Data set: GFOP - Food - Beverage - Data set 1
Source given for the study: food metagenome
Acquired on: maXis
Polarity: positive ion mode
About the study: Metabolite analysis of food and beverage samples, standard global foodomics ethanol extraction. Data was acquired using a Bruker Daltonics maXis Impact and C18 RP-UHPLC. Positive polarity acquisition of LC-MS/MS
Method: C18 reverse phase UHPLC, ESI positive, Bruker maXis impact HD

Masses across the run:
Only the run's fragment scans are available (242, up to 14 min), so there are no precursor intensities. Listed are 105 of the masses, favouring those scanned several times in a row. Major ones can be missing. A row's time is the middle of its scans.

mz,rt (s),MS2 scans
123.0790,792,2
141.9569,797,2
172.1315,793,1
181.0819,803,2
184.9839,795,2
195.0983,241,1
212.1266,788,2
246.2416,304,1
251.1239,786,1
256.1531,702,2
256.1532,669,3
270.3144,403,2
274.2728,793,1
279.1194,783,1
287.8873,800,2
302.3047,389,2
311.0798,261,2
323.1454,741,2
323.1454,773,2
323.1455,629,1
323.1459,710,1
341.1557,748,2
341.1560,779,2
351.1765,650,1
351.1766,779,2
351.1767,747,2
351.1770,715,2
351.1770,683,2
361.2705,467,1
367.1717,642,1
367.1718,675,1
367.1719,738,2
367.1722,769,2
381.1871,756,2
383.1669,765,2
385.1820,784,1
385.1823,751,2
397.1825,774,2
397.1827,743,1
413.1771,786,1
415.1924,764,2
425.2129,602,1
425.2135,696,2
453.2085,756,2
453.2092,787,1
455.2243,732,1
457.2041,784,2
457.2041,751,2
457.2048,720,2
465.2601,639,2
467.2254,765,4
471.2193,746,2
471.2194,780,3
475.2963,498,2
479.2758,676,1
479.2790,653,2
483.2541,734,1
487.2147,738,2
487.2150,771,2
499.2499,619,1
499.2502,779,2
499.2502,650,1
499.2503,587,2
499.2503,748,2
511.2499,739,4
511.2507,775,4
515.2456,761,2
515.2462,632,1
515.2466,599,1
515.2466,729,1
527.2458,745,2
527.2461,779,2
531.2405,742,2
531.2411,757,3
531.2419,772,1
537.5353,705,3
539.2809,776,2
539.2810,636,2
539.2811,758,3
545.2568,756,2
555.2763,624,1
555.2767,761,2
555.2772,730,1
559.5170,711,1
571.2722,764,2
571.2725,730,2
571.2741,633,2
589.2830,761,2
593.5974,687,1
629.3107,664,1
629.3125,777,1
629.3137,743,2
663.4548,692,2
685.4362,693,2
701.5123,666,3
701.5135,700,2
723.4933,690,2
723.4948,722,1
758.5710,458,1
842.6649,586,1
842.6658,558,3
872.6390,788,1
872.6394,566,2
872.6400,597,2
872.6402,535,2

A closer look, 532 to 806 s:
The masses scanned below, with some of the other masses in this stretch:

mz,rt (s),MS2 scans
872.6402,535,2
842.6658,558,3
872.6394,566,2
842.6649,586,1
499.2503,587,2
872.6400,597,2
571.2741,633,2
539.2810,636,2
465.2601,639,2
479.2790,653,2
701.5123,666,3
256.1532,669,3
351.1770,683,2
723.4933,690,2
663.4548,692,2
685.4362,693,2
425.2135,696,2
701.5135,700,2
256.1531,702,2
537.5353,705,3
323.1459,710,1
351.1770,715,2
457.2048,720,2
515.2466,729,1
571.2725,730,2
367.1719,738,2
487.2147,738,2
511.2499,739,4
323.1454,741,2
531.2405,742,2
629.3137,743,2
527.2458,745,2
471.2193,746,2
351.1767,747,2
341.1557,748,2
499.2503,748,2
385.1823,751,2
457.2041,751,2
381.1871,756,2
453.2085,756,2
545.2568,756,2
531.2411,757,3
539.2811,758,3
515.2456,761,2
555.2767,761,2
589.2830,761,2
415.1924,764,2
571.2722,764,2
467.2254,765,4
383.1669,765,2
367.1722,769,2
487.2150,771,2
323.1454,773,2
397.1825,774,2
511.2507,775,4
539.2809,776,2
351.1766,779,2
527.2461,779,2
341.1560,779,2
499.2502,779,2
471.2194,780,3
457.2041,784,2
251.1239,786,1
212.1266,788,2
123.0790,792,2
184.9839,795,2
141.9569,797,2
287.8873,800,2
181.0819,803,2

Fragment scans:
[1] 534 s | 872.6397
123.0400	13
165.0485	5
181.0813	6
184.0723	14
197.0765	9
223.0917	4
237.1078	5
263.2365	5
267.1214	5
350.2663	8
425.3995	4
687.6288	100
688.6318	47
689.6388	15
Level 3: PS 42:2 | C48H90NO10P | [M+H]+.
Annotated peaks:
263.2365 C18H31O+
425.3995 C27H53O3+
687.6288 C45H83O4+ (loss of C3H8NO6P)

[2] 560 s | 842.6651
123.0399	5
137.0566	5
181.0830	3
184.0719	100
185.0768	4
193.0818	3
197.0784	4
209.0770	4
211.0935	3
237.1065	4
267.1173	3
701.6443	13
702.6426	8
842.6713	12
Composition C48H93NO8P+; not identified further. Estimated probability 0.98.
Annotated peaks:
701.6443 C46H85O4+ (loss of C2H8NO4P)
702.6426 C45H84NO4+ (loss of C3H9O4P)
842.6713 C48H93NO8P+ precursor

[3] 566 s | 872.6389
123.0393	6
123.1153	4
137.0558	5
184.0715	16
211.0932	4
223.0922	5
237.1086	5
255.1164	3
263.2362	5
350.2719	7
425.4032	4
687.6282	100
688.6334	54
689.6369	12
Fragments are those of a phosphatidylserine. Mass fits PS 42:2, C48H90NO10P, as [M+H]+. Sum composition; the individual chains are not resolved.
Annotated peaks:
263.2362 C18H31O+
687.6282 C45H83O4+ (loss of C3H8NO6P)
688.6334 C41H87NO4P+ (loss of C7H4O6)

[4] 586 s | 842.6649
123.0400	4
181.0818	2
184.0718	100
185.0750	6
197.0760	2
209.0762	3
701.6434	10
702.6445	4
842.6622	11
Formula only (level 4): ion C48H93NO8P+; adduct uncertain.
Annotated peaks:
701.6434 C46H85O4+ (loss of C2H8NO4P)
842.6622 C48H93NO8P+ precursor

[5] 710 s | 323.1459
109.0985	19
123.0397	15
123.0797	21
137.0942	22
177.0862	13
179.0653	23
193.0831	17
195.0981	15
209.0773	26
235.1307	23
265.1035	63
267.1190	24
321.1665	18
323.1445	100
Tentative composition C15H24NaO6+. The call may need more than this one scan. Estimated probability 0.56.
Annotated peaks:
137.0942 C7H14NaO+ (loss of C8H10O5)
265.1035 C12H18NaO5+ (loss of C3H6O)
323.1445 C15H24NaO6+ precursor

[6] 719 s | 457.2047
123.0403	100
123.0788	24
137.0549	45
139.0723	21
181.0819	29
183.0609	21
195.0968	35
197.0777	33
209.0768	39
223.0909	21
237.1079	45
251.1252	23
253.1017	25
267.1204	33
Tentative composition C20H34NaO10+. This scan alone may not settle the call.

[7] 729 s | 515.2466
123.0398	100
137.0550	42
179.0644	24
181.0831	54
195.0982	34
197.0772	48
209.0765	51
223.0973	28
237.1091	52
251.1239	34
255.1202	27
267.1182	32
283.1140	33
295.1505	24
Tentative composition C21H35N6O9+. The call may need more than this one scan. Estimated probability 0.76.

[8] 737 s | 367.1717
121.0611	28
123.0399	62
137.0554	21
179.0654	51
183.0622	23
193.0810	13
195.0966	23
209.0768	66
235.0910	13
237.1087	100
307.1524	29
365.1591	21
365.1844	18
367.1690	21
Tentative composition C17H28NaO7+. The call may need more than this one scan.

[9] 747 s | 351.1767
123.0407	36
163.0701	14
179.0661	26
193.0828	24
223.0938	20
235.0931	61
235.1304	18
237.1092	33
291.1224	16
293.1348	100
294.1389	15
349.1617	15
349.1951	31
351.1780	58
Ion C17H28NaO6+, likely [M+Na]+ of C17H28O6; structure open. Estimated probability 0.83.
Annotated peaks:
235.0931 C11H16NaO4+ (loss of C6H12O2)
293.1348 C14H22NaO5+ (loss of C3H6O)
351.1780 C17H28NaO6+ precursor

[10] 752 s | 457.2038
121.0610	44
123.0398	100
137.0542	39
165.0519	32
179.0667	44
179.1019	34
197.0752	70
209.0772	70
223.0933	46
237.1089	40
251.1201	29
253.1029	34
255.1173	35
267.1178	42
Tentative composition C20H34NaO10+. This scan alone may not settle the call.

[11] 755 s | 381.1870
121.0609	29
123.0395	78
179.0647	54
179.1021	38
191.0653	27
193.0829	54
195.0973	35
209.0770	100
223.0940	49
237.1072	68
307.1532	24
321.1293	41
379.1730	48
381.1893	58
Composition C18H30NaO7+; not identified further. This scan alone may not settle the call.

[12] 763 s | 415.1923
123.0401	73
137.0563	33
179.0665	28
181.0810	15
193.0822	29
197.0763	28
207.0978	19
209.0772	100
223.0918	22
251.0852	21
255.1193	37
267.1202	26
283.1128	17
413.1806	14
Tentative composition C18H32NaO9+. This ion alone may not settle the call. Estimated probability 0.74.
Annotated peaks:
207.0978 C10H16NaO3+

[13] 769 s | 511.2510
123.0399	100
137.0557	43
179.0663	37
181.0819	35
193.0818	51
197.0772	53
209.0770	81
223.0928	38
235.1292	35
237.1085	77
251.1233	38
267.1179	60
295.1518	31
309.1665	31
Tentative composition C22H35N6O8+. The call may need more than this one scan. Estimated probability 0.60.

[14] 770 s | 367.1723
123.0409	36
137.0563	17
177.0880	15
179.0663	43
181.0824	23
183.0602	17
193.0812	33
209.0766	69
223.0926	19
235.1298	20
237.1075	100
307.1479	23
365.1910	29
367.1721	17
Tentative composition C17H28NaO7+. The call may need more than this one scan.

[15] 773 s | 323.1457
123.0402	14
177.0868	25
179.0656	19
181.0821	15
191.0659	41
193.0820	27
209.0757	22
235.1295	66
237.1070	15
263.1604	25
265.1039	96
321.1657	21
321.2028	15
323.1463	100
Composition C15H24NaO6+; not identified further. This scan alone may not settle the call.

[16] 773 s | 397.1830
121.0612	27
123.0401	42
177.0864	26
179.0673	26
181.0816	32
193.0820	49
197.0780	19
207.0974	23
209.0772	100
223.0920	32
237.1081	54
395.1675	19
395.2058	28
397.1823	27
Composition C18H30NaO8+; not identified further. This scan alone may not settle the call.

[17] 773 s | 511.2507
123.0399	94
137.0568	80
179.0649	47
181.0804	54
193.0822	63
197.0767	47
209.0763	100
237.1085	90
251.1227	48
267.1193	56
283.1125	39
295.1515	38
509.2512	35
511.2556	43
Tentative composition C22H35N6O8+. The call may need more than this one scan. Estimated probability 0.67.
Annotated peaks:
283.1125 C9H19N2O8+

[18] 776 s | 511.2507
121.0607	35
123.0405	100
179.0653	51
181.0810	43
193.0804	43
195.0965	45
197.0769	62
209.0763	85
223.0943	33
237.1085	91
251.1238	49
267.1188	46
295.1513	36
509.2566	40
Tentative composition C22H35N6O8+. The call may need more than this one scan. Estimated probability 0.76.
Candidates for C22H34N6O8 [M+H]+, with the chance of each:
0.52 CC(NC(=O)C1CCCN1C(=O)CNC(=O)C1CC(O)CN1C(=O)C1CCCN1C(=O)CN)C(=O)O
0.48 not listed

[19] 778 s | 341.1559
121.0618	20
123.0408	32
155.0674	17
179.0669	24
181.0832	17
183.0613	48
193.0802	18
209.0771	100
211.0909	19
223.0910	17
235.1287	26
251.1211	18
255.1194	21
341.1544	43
Tentative composition C15H26NaO7+. This ion alone may not settle the call. Estimated probability 0.61.
Annotated peaks:
155.0674 C6H12NaO3+ (loss of C9H14O4)
341.1544 C15H26NaO7+ precursor

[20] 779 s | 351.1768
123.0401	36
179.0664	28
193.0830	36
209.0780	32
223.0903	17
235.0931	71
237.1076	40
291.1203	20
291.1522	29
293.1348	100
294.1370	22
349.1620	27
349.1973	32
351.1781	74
Ion C17H28NaO6+, likely [M+Na]+ of C17H28O6; structure open. Estimated probability 0.83.
Annotated peaks:
235.0931 C11H16NaO4+ (loss of C6H12O2)
291.1203 C14H20NaO5+ (loss of C3H8O)
293.1348 C14H22NaO5+ (loss of C3H6O)
351.1781 C17H28NaO6+ precursor

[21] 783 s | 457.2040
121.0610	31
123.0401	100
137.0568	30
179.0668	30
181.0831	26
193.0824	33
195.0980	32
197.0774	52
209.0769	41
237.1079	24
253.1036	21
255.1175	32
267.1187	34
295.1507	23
Ion C20H34NaO10+, likely [M+Na]+ of C20H34O10; structure open. This scan alone may not settle the call. Estimated probability 0.78.
Annotated peaks:
253.1036 C11H18NaO5+

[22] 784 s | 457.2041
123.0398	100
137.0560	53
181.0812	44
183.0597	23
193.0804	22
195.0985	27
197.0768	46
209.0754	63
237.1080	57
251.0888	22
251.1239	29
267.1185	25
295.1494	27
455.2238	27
Tentative composition C20H34NaO10+. The call may need more than this one scan.

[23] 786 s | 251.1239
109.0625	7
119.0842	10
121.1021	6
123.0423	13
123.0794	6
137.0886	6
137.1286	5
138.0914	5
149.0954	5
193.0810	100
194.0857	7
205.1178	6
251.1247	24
Tentative composition C12H20NaO4+. This scan alone may not settle the call. Some main peaks are unassigned, so the spectrum may be mixed.

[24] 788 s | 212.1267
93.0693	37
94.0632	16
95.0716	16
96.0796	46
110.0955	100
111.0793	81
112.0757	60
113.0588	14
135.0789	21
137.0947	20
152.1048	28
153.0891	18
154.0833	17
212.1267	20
Composition C11H18NO3+; not identified further. This scan alone may not settle the call.

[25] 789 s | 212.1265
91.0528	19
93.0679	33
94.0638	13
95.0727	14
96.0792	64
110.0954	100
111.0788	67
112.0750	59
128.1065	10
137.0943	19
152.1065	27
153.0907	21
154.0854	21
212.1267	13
Losses from the precursor: C2H4O2 to 152.1065, C2H5NO2 to 137.0943.

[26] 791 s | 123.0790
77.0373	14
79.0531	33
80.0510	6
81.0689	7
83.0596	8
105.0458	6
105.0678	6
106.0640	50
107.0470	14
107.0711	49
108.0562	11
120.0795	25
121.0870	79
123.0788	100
Losses from the precursor: C2H6O to 77.0373. Low-mass fragments fit 83.0596 C4H7N2+.

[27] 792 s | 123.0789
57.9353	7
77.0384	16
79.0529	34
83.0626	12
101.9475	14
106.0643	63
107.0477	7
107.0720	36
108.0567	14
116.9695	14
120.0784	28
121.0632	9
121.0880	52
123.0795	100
Low-mass fragments fit 77.0384 C6H5+.

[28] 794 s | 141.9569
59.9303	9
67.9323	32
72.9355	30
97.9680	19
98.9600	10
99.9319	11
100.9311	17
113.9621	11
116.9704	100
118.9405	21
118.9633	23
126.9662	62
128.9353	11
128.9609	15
Reads as inorganic or metal-containing ion. Estimated probability 0.80.

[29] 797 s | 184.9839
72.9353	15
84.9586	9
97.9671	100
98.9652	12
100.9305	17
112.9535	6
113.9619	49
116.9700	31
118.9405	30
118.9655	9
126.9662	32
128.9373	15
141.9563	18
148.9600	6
Reads as inorganic or metal-containing ion. Estimated probability 0.80.

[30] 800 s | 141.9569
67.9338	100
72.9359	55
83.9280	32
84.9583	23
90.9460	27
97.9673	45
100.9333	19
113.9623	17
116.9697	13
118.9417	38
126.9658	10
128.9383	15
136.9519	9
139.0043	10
Reads as inorganic or metal-containing ion. Estimated probability 0.80.

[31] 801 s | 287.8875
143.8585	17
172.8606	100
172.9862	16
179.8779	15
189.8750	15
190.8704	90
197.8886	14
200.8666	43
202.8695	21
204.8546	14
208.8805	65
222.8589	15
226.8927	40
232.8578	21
Reads as inorganic or metal-containing ion. Estimated probability 0.80.

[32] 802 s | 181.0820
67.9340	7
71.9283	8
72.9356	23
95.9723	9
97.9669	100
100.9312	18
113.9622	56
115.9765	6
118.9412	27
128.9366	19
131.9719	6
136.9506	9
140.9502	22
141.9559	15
Reads as inorganic or metal-containing ion. Estimated probability 0.80.

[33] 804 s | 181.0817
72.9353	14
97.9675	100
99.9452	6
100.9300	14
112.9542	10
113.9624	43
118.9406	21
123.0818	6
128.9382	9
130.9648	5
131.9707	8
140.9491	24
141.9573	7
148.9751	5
Reads as inorganic or metal-containing ion. Estimated probability 0.80.

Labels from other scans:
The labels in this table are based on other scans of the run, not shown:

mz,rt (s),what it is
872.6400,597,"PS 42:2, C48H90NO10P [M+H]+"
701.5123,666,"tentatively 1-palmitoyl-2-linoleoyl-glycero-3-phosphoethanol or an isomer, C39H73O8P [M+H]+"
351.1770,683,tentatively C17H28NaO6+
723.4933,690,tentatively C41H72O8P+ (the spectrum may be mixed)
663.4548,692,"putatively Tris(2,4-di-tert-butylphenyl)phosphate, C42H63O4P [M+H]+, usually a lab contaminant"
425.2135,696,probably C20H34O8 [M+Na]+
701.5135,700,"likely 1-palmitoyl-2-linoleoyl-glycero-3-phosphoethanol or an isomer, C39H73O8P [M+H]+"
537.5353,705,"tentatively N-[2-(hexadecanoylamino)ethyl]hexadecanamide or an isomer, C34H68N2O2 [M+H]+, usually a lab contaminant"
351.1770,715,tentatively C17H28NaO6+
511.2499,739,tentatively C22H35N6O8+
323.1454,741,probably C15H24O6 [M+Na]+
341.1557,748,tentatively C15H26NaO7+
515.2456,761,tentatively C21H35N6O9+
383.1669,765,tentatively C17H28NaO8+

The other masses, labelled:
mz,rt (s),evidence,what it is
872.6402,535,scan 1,"PS 42:2, C48H90NO10P [M+H]+"
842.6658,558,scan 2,C48H93NO8P+
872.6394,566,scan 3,"PS 42:2, C48H90NO10P [M+H]+"
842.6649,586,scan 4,C48H93NO8P+
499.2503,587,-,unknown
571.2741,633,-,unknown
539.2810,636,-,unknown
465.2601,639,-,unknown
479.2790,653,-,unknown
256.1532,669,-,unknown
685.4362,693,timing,"probably [M+Na]+ of the molecule that gives 663.4548 (putatively Tris(2,4-di-tert-butylphenyl)phosphate), usually a lab contaminant"
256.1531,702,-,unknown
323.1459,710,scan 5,tentatively C15H24NaO6+
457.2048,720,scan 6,tentatively C20H34NaO10+
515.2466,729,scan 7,tentatively C21H35N6O9+
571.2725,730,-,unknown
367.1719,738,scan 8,tentatively C17H28NaO7+
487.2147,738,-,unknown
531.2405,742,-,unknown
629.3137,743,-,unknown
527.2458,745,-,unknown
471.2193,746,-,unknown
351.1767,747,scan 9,probably C17H28O6 [M+Na]+
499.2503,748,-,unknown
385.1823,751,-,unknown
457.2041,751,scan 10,tentatively C20H34NaO10+
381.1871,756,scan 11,probably C18H30NaO7+
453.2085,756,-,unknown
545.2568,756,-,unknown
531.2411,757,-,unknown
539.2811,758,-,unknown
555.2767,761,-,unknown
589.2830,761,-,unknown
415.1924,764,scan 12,tentatively C18H32NaO9+
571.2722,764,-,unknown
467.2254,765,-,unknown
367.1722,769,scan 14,tentatively C17H28NaO7+
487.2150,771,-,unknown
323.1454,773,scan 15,probably C15H24NaO6+
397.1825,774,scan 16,probably C18H30NaO8+
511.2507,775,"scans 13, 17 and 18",tentatively C22H35N6O8+
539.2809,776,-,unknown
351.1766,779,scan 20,probably C17H28O6 [M+Na]+
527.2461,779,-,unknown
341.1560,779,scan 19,tentatively C15H26NaO7+
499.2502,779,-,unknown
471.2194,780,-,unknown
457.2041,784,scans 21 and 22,probably C20H34O10 [M+Na]+
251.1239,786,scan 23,tentatively C12H20NaO4+ (the spectrum may be mixed)
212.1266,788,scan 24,probably C11H18NO3+
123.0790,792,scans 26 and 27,unknown
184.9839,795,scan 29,probably an inorganic or metal-containing ion
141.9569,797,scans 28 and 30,probably an inorganic or metal-containing ion
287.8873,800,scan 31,probably an inorganic or metal-containing ion
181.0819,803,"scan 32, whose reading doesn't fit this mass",unknown

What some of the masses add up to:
- At 692 s, 2 masses probably come from one molecule, putatively Tris(2,4-di-tert-butylphenyl)phosphate (C42H63O4P), usually a lab contaminant: 663.4548 [M+H]+ and 685.4362 [M+Na]+.